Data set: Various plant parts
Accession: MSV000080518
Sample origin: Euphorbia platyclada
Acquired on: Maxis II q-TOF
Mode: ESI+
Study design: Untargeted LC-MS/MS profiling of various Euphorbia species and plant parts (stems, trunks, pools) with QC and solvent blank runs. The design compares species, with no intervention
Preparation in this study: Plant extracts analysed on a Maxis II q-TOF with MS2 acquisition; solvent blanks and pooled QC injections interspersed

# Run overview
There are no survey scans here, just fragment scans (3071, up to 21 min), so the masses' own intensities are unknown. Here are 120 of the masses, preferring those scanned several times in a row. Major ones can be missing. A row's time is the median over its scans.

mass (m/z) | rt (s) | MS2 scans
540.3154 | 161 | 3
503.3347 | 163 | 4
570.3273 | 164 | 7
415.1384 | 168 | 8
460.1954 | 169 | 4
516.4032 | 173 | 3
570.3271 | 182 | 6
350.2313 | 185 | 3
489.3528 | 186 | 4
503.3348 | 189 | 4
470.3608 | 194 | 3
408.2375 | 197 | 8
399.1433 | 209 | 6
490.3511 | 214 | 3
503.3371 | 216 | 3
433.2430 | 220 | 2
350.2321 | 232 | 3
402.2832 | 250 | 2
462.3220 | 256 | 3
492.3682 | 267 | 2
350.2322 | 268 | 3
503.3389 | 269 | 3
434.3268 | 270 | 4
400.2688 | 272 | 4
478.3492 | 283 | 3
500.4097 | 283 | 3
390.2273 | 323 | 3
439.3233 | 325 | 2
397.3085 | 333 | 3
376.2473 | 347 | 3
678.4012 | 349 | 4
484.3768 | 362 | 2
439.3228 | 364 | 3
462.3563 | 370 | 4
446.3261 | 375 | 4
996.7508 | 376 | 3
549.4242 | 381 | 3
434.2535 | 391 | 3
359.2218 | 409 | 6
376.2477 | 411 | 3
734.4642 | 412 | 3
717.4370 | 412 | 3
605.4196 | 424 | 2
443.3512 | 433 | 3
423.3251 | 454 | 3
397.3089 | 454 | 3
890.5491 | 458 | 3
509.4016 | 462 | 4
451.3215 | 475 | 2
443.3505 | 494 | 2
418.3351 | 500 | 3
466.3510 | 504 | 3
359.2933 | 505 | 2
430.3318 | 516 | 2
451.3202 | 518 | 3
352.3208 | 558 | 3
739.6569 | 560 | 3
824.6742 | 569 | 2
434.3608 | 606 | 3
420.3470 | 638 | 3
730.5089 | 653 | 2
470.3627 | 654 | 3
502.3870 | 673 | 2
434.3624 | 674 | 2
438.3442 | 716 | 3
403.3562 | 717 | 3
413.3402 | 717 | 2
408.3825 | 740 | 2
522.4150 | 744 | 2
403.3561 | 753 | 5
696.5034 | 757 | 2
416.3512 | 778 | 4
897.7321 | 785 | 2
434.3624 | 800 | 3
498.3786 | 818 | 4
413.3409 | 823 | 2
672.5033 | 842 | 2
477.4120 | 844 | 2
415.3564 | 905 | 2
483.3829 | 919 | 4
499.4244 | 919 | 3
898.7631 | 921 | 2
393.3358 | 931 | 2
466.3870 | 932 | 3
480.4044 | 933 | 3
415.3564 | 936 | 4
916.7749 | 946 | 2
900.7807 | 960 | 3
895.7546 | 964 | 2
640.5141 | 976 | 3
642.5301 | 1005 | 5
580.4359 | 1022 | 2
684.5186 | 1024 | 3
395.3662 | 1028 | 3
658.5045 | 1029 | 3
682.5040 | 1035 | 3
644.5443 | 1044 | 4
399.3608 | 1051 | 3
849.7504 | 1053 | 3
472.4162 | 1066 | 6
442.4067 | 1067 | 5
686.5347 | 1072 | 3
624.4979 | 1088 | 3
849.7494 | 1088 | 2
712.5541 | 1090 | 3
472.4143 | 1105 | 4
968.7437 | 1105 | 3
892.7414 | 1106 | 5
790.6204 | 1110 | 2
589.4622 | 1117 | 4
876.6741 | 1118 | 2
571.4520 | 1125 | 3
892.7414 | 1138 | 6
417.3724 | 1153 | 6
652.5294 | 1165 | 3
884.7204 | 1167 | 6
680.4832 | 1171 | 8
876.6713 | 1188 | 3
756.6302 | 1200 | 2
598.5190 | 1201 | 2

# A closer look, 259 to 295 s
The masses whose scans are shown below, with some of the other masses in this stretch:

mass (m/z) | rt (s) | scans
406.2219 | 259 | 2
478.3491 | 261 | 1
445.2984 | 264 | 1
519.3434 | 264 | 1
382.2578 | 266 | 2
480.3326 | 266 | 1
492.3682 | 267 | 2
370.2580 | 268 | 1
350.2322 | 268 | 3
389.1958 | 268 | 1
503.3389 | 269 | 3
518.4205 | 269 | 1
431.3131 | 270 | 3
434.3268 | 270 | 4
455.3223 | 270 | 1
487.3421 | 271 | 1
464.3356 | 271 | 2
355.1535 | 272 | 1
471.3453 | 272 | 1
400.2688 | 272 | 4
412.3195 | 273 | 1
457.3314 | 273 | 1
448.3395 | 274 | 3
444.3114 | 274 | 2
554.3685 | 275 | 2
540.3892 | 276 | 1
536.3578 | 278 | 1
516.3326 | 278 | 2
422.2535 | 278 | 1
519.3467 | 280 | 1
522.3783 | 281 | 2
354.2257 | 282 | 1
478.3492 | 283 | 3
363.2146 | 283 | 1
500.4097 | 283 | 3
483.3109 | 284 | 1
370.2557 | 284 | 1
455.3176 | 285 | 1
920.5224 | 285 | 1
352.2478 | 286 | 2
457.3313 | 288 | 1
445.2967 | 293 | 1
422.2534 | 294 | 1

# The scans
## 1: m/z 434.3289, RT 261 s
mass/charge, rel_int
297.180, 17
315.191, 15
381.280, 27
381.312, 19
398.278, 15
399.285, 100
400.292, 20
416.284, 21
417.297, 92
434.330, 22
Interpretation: Tentative composition C26H44NO4+. Estimated probability 0.60.
Peak assignments:
  381.280 = C26H37O2+ loss of 2 H2O + NH3
  399.285 = C26H39O3+ loss of H2O + NH3
  417.297 = C26H41O4+ loss of NH3
  434.330 = C26H44NO4+ (precursor)

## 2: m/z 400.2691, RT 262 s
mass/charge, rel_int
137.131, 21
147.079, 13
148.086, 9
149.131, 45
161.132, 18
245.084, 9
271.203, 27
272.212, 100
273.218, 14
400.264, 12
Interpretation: Tentative composition C21H38NO6+. This ion alone may not settle the call. Estimated probability 0.82.
Peak assignments:
  147.079 = C10H11O+
  271.203 = C19H27O+
  400.264 = C21H38NO6+ (precursor)

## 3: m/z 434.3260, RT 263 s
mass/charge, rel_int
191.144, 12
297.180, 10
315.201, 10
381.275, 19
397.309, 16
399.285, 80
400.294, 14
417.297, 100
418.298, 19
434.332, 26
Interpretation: C26H44NO4+; most likely C26H40O4 as [M+NH4]+. No structure assigned. Estimated probability 0.92.
Ranked candidates for C26H40O4 [M+NH4]+:
  CC=C1C(=O)C2C(CCC3(C)C(C(C)CCC(=O)O)CCC23)C2(C)CCC(O)CC12, p=0.11
  CC1(C)C(=O)CCC2(C)C1CCC1(C)C2CCC2C(C(=O)CCC(=O)O)CCC21C (in silico), p=0.03
  none of these, p=0.86
Peak assignments:
  191.144 = C13H19O+
  381.275 = C26H37O2+ loss of 2 H2O + NH3
  399.285 = C26H39O3+ loss of H2O + NH3
  417.297 = C26H41O4+ loss of NH3

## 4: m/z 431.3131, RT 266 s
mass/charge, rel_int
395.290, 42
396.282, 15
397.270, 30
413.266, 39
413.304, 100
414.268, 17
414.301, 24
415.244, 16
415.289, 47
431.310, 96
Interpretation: Ion formula C27H43O4+; adduct and structure open. This scan alone may not settle the call. Estimated probability 0.98.
Peak assignments:
  395.290 = C27H39O2+ loss of 2 H2O
  397.270 = C26H37O3+
  413.304 = C27H41O3+ loss of H2O
  431.310 = C27H43O4+ (precursor)

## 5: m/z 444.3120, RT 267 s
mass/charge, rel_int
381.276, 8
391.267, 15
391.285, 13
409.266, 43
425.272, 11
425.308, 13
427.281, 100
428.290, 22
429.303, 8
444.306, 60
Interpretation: Tentative composition C27H42NO4+. Estimated probability 0.73.
Peak assignments:
  381.276 = C26H37O2+ loss of CH5NO2
  391.267 = C27H35O2+ loss of 2 H2O + NH3
  391.285 = C24H39O4+ loss of C3H3N
  427.281 = C27H39O4+ loss of NH3
  444.306 = C27H42NO4+ (precursor)

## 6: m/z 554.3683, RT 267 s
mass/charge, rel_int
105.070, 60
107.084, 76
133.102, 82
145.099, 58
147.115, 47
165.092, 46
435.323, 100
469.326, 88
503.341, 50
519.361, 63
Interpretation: Ion formula C30H52NO8+; adduct and structure open. This scan alone may not settle the call. Estimated probability 0.97.
Peak assignments:
  105.070 = C8H9+
  107.084 = C8H11+
  145.099 = C11H13+
  147.115 = C11H15+
  165.092 = C10H13O2+

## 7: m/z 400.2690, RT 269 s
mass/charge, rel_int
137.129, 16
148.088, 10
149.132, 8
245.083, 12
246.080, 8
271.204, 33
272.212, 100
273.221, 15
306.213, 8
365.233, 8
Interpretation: Tentative composition C21H38NO6+. This ion alone may not settle the call. Estimated probability 0.87.
Peak assignments:
  271.204 = C19H27O+
  273.221 = C19H29O+
  365.233 = C21H33O5+ loss of H2O + NH3

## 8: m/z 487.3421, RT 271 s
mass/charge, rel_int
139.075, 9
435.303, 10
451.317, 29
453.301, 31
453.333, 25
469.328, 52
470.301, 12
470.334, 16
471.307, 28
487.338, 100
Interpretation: Tentative composition C30H47O5+. Estimated probability 0.74.
Peak assignments:
  139.075 = C8H11O2+
  451.317 = C30H43O3+ loss of 2 H2O
  453.301 = C29H41O4+
  469.328 = C30H45O4+ loss of H2O
  471.307 = C29H43O5+ loss of CH4
  487.338 = C30H47O5+ (precursor)

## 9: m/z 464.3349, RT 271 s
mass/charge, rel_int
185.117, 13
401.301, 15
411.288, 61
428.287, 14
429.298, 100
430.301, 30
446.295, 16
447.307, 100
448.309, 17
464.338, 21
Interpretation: C27H46NO5+; most likely C27H42O5 as [M+NH4]+. No structure assigned. Estimated probability 0.92.
Ranked candidates for C27H42O5 [M+NH4]+:
  CC(CCC(=O)O)C1CCC2(C)C3C(=O)CC4C(C)(C)C(O)CCC4(C)C3C(=O)CC12C, p=0.11
  none of these, p=0.89
Peak assignments:
  185.117 = C10H17O3+
  401.301 = C26H41O3+ loss of CH5NO2
  411.288 = C27H39O3+ loss of 2 H2O + NH3
  429.298 = C27H41O4+ loss of H2O + NH3
  447.307 = C27H43O5+ loss of NH3
  464.338 = C27H46NO5+ (precursor)

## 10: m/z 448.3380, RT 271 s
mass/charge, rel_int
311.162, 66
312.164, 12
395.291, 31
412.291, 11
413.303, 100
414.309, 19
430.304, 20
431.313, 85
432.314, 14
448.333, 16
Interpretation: C27H46NO4+; most likely C27H42O4 as [M+NH4]+. No structure assigned. Estimated probability 0.94.
Peak assignments:
  395.291 = C27H39O2+ loss of 2 H2O + NH3
  413.303 = C27H41O3+ loss of H2O + NH3
  431.313 = C27H43O4+ loss of NH3

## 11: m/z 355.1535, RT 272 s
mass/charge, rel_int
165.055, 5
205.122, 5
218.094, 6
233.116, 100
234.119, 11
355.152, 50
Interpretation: C21H23O5+; most likely C21H22O5 as [M+H]+. No structure assigned. Estimated probability 0.71.
Peak assignments:
  165.055 = C9H9O3+
  205.122 = C13H17O2+
  233.116 = C14H17O3+
  355.152 = C21H23O5+ (precursor)

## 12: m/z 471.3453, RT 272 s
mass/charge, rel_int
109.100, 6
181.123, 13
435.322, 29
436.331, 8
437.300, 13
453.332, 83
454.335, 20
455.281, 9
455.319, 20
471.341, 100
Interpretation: Ion formula C30H47O4+; adduct and structure open. Estimated probability 1.00.
Peak assignments:
  109.100 = C8H13+
  181.123 = C11H17O2+
  435.322 = C30H43O2+ loss of 2 H2O
  437.300 = C29H41O3+
  453.332 = C30H45O3+ loss of H2O
  455.319 = C29H43O4+ loss of CH4
  471.341 = C30H47O4+ (precursor)

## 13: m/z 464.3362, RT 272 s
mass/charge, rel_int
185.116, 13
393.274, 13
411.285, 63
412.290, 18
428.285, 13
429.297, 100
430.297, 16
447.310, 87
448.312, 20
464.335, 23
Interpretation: C27H46NO5+; most likely C27H42O5 as [M+NH4]+. No structure assigned. Estimated probability 0.92.
Ranked candidates for C27H42O5 [M+NH4]+:
  CC(CCC(=O)O)C1CCC2(C)C3C(=O)CC4C(C)(C)C(O)CCC4(C)C3C(=O)CC12C, p=0.11
  none of these, p=0.89
Peak assignments:
  185.116 = C10H17O3+
  393.274 = C27H37O2+
  411.285 = C27H39O3+ loss of 2 H2O + NH3
  429.297 = C27H41O4+ loss of H2O + NH3
  430.297 = C26H40NO4+
  447.310 = C27H43O5+ loss of NH3
  464.335 = C27H46NO5+ (precursor)

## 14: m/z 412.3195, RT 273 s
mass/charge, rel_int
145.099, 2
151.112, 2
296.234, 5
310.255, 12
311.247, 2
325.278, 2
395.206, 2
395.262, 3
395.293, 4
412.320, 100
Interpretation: Tentative composition C27H42NO2+. Estimated probability 0.54.
Peak assignments:
  151.112 = C10H15O+
  296.234 = C21H30N+
  310.255 = C22H32N+
  395.293 = C27H39O2+ loss of NH3
  412.320 = C27H42NO2+ (precursor)

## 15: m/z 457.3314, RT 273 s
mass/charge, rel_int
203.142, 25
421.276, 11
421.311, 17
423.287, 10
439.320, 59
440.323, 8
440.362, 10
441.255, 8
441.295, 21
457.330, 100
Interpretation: Tentative composition C29H45O4+. Estimated probability 0.82.
Peak assignments:
  203.142 = C14H19O+
  421.311 = C29H41O2+ loss of 2 H2O
  423.287 = C28H39O3+
  439.320 = C29H43O3+ loss of H2O
  441.295 = C28H41O4+ loss of CH4
  457.330 = C29H45O4+ (precursor)

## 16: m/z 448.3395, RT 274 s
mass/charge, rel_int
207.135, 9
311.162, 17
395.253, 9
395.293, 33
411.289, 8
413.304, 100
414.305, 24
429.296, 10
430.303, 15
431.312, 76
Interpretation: C27H46NO4+; most likely C27H42O4 as [M+NH4]+. No structure assigned. Estimated probability 0.95.
Peak assignments:
  207.135 = C13H19O2+
  395.293 = C27H39O2+ loss of 2 H2O + NH3
  413.304 = C27H41O3+ loss of H2O + NH3
  431.312 = C27H43O4+ loss of NH3

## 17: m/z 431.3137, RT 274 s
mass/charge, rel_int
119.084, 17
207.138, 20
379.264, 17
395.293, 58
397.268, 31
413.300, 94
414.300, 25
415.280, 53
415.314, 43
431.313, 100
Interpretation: Tentative composition C27H43O4+. Estimated probability 0.54.
Peak assignments:
  119.084 = C9H11+
  207.138 = C13H19O2+
  379.264 = C26H35O2+
  395.293 = C27H39O2+ loss of 2 H2O
  413.300 = C27H41O3+ loss of H2O
  415.280 = C26H39O4+ loss of CH4
  431.313 = C27H43O4+ (precursor)

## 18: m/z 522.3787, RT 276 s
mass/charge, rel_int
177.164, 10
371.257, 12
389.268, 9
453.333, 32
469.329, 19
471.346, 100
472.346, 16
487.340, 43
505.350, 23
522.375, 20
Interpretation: C30H52NO6+; most likely C30H48O6 as [M+NH4]+. No structure assigned.

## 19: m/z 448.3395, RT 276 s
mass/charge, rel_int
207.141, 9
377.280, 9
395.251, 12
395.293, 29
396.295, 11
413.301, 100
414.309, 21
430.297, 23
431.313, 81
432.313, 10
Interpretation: C27H46NO4+; most likely C27H42O4 as [M+NH4]+. No structure assigned. Estimated probability 0.95.
Peak assignments:
  377.280 = C27H37O+
  395.293 = C27H39O2+ loss of 2 H2O + NH3
  413.301 = C27H41O3+ loss of H2O + NH3
  431.313 = C27H43O4+ loss of NH3

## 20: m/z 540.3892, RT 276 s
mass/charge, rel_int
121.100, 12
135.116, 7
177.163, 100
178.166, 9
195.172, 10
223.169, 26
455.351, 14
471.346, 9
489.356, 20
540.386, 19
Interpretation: C30H54NO7+; most likely C30H50O7 as [M+NH4]+. No structure assigned. This scan alone may not settle the call. Estimated probability 0.82.
Peak assignments:
  135.116 = C10H15+
  195.172 = C13H23O+
  223.169 = C14H23O2+
  540.386 = C30H54NO7+ (precursor)

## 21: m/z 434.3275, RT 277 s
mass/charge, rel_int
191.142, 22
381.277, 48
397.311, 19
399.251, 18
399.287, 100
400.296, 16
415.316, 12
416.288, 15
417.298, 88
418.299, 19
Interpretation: C26H44NO4+; most likely C26H40O4 as [M+NH4]+. No structure assigned. Estimated probability 0.93.
Ranked candidates for C26H40O4 [M+NH4]+:
  CC=C1C(=O)C2C(CCC3(C)C(C(C)CCC(=O)O)CCC23)C2(C)CCC(O)CC12, p=0.11
  CC1(C)C(=O)CCC2(C)C1CCC1(C)C2CCC2C(C(=O)CCC(=O)O)CCC21C (in silico), p=0.03
  none of these, p=0.86
Peak assignments:
  191.142 = C13H19O+
  381.277 = C26H37O2+ loss of 2 H2O + NH3
  399.287 = C26H39O3+ loss of H2O + NH3
  417.298 = C26H41O4+ loss of NH3

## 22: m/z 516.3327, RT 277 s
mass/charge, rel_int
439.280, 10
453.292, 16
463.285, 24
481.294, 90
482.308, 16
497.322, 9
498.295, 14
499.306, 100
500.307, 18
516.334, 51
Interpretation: Tentative composition C30H46NO6+. Estimated probability 0.68.
Peak assignments:
  439.280 = C28H39O4+ loss of C2H7NO2
  463.285 = C30H39O4+ loss of 2 H2O + NH3
  481.294 = C30H41O5+ loss of H2O + NH3
  499.306 = C30H43O6+ loss of NH3
  516.334 = C30H46NO6+ (precursor)

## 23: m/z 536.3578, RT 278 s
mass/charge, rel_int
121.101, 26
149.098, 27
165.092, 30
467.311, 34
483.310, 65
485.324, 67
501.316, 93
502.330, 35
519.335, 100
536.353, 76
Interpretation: Tentative composition C30H50NO7+. Estimated probability 0.57.
Peak assignments:
  165.092 = C10H13O2+
  483.310 = C30H43O5+ loss of 2 H2O + NH3
  501.316 = C30H45O6+ loss of H2O + NH3
  519.335 = C30H47O7+ loss of NH3
  536.353 = C30H50NO7+ (precursor)

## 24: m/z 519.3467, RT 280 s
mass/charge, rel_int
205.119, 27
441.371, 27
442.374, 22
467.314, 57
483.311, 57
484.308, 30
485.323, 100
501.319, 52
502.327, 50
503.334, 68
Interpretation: Losses from the precursor: H2O + NH3 to 484.308. No formula scored well. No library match.

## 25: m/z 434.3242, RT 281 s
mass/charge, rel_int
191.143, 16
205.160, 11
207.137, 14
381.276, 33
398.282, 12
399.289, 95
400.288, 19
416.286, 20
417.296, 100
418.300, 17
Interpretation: C26H44NO4+; most likely C26H40O4 as [M+NH4]+. No structure assigned. Estimated probability 0.93.
Ranked candidates for C26H40O4 [M+NH4]+:
  CC=C1C(=O)C2C(CCC3(C)C(C(C)CCC(=O)O)CCC23)C2(C)CCC(O)CC12, p=0.11
  CC1(C)C(=O)CCC2(C)C1CCC1(C)C2CCC2C(C(=O)CCC(=O)O)CCC21C (in silico), p=0.03
  none of these, p=0.86
Peak assignments:
  191.143 = C13H19O+
  205.160 = C14H21O+
  207.137 = C13H19O2+
  381.276 = C26H37O2+ loss of 2 H2O + NH3
  399.289 = C26H39O3+ loss of H2O + NH3
  400.288 = C25H38NO3+
  417.296 = C26H41O4+ loss of NH3

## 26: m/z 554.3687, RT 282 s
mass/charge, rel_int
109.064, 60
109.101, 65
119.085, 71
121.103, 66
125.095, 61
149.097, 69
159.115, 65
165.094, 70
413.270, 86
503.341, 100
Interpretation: C30H52NO8+; most likely C30H48O8 as [M+NH4]+. No structure assigned. This scan alone may not settle the call. Estimated probability 0.92.
Ranked candidates for C30H48O8 [M+NH4]+:
  Pladienolide B, CCC(O)C(C)C1OC1CC(C)C=CC=C(C)C1OC(=O)CC(O)CCC(C)(O)C(OC(C)=O)C=CC1C, p=0.15
  none of these, p=0.85
Peak assignments:
  109.064 = C7H9O+
  109.101 = C8H13+
  119.085 = C9H11+
  125.095 = C8H13O+
  149.097 = C10H13O+
  159.115 = C12H15+

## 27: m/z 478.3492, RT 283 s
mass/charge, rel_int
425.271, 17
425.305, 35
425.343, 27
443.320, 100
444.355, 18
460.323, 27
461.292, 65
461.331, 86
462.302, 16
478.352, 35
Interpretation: Tentative composition C28H48NO5+.

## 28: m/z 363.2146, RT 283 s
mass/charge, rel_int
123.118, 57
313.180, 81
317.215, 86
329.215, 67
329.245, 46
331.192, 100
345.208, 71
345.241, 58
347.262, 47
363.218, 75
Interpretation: Tentative composition C21H31O5+. Estimated probability 0.57.
Ranked candidates for C21H30O5 [M+H]+:
  ludongnin G, COC1OCC2(C)CCCC3(COC(=O)C45CC(CCC43)C(C)C5=O)C12, p=0.20
  none of these, p=0.80
Peak assignments:
  123.118 = C9H15+
  313.180 = C20H25O3+
  331.192 = C20H27O4+ loss of CH4O
  345.208 = C21H29O4+ loss of H2O
  363.218 = C21H31O5+ (precursor)

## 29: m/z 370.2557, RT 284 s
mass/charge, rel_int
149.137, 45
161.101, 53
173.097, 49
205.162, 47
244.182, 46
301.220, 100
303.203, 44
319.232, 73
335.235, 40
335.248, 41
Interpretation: No formula scored well. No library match.

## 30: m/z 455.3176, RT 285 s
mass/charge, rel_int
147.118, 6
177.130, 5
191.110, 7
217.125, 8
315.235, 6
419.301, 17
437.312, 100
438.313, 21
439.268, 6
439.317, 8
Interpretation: Ranked ion formulas (unconfirmed): C26H47O4S+, score 0.25. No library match.

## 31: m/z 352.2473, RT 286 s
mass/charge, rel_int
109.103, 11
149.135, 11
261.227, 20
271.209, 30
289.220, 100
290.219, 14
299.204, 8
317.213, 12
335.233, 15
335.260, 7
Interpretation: Ion formula C20H34NO4+; adduct and structure open. Much of the strong signal is not assigned to this ion.

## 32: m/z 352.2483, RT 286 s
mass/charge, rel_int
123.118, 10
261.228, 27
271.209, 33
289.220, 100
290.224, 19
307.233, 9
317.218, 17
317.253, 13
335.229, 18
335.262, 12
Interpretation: Ion formula C20H34NO4+; adduct and structure open. Much of the strong signal is not assigned to this ion.

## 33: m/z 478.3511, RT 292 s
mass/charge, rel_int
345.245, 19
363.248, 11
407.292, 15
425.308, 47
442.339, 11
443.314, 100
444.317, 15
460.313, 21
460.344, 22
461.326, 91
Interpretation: Tentative composition C28H48NO5+. Estimated probability 0.67.
Peak assignments:
  363.248 = C22H35O4+
  407.292 = C28H39O2+
  425.308 = C28H41O3+ loss of 2 H2O + NH3
  443.314 = C28H43O4+ loss of H2O + NH3
  460.344 = C28H46NO4+ loss of H2O
  461.326 = C28H45O5+ loss of NH3

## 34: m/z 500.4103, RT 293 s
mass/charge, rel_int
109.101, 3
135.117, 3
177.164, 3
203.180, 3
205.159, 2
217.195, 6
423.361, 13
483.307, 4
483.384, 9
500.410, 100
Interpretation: C32H54NO3+; most likely C32H50O3 as [M+NH4]+. No structure assigned. Estimated probability 0.81. Class: Prenol lipids.
Peak assignments:
  109.101 = C8H13+
  135.117 = C10H15+
  205.159 = C14H21O+
  423.361 = C30H47O+ loss of C2H7NO2
  483.384 = C32H51O3+ loss of NH3
  500.410 = C32H54NO3+ (precursor)

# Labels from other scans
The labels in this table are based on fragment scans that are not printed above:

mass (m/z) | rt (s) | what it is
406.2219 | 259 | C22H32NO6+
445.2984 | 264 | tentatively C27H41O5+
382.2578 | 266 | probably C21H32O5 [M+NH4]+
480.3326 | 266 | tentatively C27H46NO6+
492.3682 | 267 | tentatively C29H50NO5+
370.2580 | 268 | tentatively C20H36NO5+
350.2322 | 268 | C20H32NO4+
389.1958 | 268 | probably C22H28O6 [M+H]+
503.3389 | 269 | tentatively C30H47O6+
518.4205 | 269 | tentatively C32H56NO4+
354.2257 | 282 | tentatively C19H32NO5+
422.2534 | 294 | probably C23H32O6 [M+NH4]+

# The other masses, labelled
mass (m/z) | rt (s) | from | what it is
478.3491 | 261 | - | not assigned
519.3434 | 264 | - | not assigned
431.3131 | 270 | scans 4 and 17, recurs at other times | probably C27H43O4+ (perhaps background, or a peak's tail)
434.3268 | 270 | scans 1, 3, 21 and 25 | probably C26H40O4 [M+NH4]+
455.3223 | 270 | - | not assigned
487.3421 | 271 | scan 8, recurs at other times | tentatively C30H47O5+ (perhaps background, or a peak's tail)
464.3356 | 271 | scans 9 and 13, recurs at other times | probably C27H42O5 [M+NH4]+ (perhaps background, or a peak's tail)
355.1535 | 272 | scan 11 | probably C21H22O5 [M+H]+
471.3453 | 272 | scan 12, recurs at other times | C30H47O4+ (perhaps background, or a peak's tail)
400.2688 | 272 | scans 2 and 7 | tentatively C21H38NO6+
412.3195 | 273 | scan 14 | tentatively C27H42NO2+
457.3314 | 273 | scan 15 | tentatively C29H45O4+
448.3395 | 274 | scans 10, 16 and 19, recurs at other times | probably C27H42O4 [M+NH4]+ (perhaps background, or a peak's tail)
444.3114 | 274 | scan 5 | tentatively C27H42NO4+
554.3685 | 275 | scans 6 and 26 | probably C30H48O8 [M+NH4]+
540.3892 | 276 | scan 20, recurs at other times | probably C30H50O7 [M+NH4]+ (perhaps background, or a peak's tail)
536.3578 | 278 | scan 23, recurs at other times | tentatively C30H50NO7+ (perhaps background, or a peak's tail)
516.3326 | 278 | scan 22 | tentatively C30H46NO6+
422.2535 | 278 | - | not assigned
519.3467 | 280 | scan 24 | not assigned
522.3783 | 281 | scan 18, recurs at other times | probably C30H48O6 [M+NH4]+ (perhaps background, or a peak's tail)
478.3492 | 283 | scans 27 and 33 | tentatively C28H48NO5+
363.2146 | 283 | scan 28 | tentatively C21H31O5+
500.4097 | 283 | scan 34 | probably C32H50O3 [M+NH4]+
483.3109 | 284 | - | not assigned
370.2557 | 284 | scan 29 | not assigned
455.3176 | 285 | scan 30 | not assigned
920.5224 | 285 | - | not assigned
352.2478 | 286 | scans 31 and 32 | probably C20H34NO4+ (the spectrum may be mixed)
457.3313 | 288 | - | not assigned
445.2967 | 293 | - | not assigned